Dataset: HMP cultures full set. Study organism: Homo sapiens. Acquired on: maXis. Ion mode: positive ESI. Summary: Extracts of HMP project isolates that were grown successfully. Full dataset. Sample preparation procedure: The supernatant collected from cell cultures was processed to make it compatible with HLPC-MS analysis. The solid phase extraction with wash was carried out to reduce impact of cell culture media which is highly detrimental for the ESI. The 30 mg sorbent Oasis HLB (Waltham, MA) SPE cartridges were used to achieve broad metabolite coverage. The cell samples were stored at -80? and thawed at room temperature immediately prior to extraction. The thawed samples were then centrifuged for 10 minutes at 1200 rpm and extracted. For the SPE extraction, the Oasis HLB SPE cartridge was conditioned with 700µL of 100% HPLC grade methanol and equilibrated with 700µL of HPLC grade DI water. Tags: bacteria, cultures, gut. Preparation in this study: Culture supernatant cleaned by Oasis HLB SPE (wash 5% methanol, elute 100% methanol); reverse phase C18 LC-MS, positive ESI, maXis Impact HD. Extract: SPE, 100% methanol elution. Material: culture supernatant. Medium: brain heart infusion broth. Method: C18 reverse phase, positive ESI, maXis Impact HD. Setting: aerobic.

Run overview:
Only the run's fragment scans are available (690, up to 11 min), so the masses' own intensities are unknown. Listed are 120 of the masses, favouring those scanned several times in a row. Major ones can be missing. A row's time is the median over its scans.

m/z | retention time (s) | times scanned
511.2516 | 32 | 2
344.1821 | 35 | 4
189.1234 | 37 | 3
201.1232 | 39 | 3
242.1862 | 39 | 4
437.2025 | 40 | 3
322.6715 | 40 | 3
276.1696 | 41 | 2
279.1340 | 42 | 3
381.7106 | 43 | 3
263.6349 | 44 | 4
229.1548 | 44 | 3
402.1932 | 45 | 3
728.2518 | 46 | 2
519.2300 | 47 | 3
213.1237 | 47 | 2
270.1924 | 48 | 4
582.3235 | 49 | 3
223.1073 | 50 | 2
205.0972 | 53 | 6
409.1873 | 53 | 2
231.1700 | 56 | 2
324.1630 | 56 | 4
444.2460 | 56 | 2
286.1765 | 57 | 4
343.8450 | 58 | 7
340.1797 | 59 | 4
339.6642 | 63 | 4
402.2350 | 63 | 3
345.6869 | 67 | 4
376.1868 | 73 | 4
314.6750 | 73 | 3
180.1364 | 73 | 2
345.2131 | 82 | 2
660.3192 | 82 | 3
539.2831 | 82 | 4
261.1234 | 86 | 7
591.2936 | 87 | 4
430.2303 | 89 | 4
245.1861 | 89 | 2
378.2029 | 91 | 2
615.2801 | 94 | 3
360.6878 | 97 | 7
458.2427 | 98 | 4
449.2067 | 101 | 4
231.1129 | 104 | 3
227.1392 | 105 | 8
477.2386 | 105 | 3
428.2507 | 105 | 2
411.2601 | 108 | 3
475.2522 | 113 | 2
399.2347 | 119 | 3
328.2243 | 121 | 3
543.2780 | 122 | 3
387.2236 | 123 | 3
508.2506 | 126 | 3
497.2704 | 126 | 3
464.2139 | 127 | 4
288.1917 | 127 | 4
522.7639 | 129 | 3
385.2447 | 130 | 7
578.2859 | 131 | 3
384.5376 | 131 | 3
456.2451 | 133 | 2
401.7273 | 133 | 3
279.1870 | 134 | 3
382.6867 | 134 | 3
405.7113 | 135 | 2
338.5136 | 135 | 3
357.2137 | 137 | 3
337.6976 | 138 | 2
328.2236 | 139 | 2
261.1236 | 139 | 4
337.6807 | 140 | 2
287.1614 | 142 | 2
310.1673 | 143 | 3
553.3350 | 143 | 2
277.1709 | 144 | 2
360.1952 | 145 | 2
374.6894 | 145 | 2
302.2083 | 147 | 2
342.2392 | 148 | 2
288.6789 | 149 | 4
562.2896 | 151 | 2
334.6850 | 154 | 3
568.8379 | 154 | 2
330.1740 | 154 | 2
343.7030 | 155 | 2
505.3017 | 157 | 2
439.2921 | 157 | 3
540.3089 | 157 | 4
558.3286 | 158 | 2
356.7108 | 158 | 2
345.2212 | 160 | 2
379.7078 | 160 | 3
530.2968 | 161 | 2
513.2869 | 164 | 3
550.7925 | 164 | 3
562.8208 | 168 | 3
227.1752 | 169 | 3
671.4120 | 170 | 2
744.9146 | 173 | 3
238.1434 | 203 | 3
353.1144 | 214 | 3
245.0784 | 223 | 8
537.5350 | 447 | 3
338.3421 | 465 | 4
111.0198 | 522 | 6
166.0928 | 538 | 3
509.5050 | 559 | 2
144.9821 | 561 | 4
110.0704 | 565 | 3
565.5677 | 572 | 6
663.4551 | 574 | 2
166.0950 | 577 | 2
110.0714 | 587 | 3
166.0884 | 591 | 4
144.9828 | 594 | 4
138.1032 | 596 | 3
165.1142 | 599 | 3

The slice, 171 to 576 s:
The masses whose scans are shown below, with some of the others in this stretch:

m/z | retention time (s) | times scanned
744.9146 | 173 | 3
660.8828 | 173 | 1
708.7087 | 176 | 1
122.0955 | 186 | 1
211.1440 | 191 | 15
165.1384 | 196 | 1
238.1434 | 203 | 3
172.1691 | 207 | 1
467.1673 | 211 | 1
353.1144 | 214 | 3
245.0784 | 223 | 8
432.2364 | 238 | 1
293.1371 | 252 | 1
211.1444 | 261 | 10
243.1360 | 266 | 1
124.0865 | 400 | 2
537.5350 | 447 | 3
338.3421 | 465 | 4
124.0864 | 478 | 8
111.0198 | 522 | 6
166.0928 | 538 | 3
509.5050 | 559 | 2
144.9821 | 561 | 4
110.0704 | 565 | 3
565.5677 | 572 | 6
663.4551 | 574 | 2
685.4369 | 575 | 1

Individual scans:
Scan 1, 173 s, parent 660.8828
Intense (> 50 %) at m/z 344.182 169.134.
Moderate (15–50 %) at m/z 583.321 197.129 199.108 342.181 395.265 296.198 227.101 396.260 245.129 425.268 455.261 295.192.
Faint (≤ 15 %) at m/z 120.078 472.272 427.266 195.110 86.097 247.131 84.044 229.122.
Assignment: Low-mass fragments fit 86.097 C5H12N+, 84.044 C4H6NO+.

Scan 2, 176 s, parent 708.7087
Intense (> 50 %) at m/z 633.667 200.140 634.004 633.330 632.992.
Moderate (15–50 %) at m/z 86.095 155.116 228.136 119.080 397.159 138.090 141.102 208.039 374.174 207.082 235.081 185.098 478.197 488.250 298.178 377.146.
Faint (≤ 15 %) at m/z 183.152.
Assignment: Low-mass fragments fit 119.080 C4H11N2O2+.

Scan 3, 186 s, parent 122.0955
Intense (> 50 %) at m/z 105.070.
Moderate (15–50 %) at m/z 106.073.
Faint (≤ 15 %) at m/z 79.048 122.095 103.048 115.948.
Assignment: Composition C8H12N+; not identified further. This scan alone may not settle the call.
Assigned peaks: 105.070 C8H9+ loss of NH3 | 122.095 C8H12N+ (precursor)

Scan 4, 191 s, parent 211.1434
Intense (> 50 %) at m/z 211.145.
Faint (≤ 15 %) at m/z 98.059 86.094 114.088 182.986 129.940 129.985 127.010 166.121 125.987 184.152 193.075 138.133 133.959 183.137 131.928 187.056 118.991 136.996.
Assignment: Ion C11H19N2O2+, likely [M+H]+ of C11H18N2O2; structure open.

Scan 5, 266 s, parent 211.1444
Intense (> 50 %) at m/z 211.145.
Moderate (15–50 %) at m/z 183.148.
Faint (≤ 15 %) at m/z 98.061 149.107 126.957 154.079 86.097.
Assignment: Ion C11H19N2O2+, likely [M+H]+ of C11H18N2O2; structure open.
Ranked candidates for C11H18N2O2 [M+H]+: Cyclo(proline-leucine), CC(C)CC1NC(=O)C2CCCN2C1=O (0.37) | CCCCC1NC(=O)C2CCCN2C1=O (0.06) | not listed (0.57)
Assigned peaks: 86.097 C5H12N+ | 98.061 C5H8NO+ | 149.107 C9H13N2+ loss of C2H6O2 | 183.148 C10H19N2O+ loss of CO | 211.145 C11H19N2O2+ (precursor)

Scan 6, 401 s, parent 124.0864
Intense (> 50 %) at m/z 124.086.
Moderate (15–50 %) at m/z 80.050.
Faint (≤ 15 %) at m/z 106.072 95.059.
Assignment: Ion C6H10N3+, likely [M+H]+ of C6H9N3; structure open.
Ranked candidates for C6H9N3 [M+H]+: 1,2,3,3a-tetrahydrotriazolo[1,5-a]pyridine, C1=CC2CNNN2C=C1 (0.07) | c1nc2c([nH]1)CCNC2 (0.03) | 2,3,3a,7a-tetrahydro-1H-pyrazolo[4,3-b]pyridine, C1=CC2NNCC2N=C1 (0.03) | not listed (0.87)
Assigned peaks: 80.050 C5H6N+ loss of CH4N2 | 95.059 C5H7N2+ loss of CH3N | 124.086 C6H10N3+ (precursor)

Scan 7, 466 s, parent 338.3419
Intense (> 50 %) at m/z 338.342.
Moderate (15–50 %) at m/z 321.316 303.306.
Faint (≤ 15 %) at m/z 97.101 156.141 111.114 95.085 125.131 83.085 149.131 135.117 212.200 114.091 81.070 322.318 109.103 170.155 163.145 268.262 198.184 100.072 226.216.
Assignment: Ion C22H44NO+, likely [M+H]+ of C22H43NO; structure open. Class: Fatty Acyls.
Assigned peaks: 81.070 C6H9+ | 83.085 C6H11+ | 95.085 C7H11+ | 97.101 C7H13+ | 114.091 C6H12NO+ | 125.131 C9H17+ | 135.117 C10H15+ | 149.131 C11H17+ | 198.184 C12H24NO+ | 212.200 C13H26NO+ | 226.216 C14H28NO+ | 268.262 C17H34NO+ loss of C5H10 | 321.316 C22H41O+ loss of NH3 | 338.342 C22H44NO+ (precursor)

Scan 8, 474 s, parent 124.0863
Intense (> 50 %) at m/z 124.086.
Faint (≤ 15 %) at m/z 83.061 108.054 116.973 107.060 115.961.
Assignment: Composition C6H10N3+; not identified further.
Assigned peaks: 83.061 C4H7N2+ loss of C2H3N | 107.060 C6H7N2+ loss of NH3 | 108.054 C5H6N3+ loss of CH4 | 124.086 C6H10N3+ (precursor)

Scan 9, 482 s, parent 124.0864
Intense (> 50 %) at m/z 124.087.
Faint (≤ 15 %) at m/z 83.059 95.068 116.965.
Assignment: Composition C6H10N3+; not identified further.
Assigned peaks: 83.059 C4H7N2+ loss of C2H3N | 124.087 C6H10N3+ (precursor)

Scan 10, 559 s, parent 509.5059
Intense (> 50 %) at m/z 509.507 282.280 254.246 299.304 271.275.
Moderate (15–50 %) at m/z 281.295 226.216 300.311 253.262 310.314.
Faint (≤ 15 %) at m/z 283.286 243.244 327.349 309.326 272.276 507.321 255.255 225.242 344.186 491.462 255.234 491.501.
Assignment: Ion C32H65N2O2+, likely [M+H]+ of C32H64N2O2; structure open. Class: Fatty Acyls.
Ranked candidates for C32H64N2O2 [M+H]+: N-[2-(tetradecanoylamino)ethyl]hexadecanamide, CCCCCCCCCCCCCCCC(=O)NCCNC(=O)CCCCCCCCCCCCC (0.50) | not listed (0.50)
Assigned peaks: 226.216 C14H28NO+ | 243.244 C14H31N2O+ | 253.262 C16H33N2+ | 254.246 C16H32NO+ | 271.275 C16H35N2O+ | 281.295 C18H37N2+ | 282.280 C18H36NO+ | 299.304 C18H39N2O+ | 309.326 C20H41N2+ | 509.507 C32H65N2O2+ (precursor)

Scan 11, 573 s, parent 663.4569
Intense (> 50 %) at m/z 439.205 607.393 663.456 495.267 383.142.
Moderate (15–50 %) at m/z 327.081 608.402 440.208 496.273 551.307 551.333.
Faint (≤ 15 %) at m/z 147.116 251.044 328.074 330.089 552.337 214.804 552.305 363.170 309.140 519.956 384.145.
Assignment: Formula C42H63O4P, ion [M+H]+. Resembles Tris(2,4-di-tert-butylphenyl)phosphate (CC(C)(C)c1ccc(OP(=O)(Oc2ccc(C(C)(C)C)cc2C(C)(C)C)Oc2ccc(C(C)(C)C)cc2C(C)(C)C)c(C(C)(C)C)c1) but not peak for peak; possibly an isomer. Belongs to Organic phosphoric acids and derivatives.
Assigned peaks: 383.142 C22H24O4P+ | 439.205 C26H32O4P+ | 495.267 C30H40O4P+ | 607.393 C38H56O4P+ loss of C4H8 | 663.456 C42H64O4P+ (precursor)

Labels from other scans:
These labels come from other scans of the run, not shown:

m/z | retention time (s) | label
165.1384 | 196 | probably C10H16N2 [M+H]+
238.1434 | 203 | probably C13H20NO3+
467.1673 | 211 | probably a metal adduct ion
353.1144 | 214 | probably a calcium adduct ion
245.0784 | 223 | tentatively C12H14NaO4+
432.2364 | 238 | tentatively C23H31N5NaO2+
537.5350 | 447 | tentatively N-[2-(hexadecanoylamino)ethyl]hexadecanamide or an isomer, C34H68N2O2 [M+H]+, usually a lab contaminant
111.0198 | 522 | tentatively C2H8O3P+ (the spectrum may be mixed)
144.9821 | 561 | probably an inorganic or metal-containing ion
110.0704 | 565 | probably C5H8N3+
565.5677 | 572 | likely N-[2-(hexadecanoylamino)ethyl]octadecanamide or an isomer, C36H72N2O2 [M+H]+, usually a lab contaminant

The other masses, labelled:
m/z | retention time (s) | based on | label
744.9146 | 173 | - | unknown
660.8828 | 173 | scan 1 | unknown
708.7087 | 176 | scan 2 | unknown
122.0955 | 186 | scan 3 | probably C8H12N+
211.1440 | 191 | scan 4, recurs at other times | probably C11H18N2O2 [M+H]+ (perhaps background, or a peak's tail)
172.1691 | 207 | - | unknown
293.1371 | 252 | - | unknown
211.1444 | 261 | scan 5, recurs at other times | probably C11H18N2O2 [M+H]+ (perhaps background, or a peak's tail)
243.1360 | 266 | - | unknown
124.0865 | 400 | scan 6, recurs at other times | probably C6H9N3 [M+H]+ (perhaps background, or a peak's tail)
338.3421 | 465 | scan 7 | probably C22H43NO [M+H]+
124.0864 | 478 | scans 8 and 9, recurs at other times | C6H10N3+ (perhaps background, or a peak's tail)
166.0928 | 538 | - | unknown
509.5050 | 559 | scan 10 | probably C32H64N2O2 [M+H]+
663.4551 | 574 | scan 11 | tentatively Tris(2,4-di-tert-butylphenyl)phosphate or an isomer, C42H63O4P [M+H]+, usually a lab contaminant
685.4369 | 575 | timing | probably [M+Na]+ of the molecule that gives 663.4551 (tentatively Tris(2,4-di-tert-butylphenyl)phosphate or an isomer), usually a lab contaminant

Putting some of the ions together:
- At 574 s, 2 masses probably come from one molecule, tentatively Tris(2,4-di-tert-butylphenyl)phosphate or an isomer (C42H63O4P), usually a lab contaminant: 663.4551 [M+H]+ and 685.4369 [M+Na]+.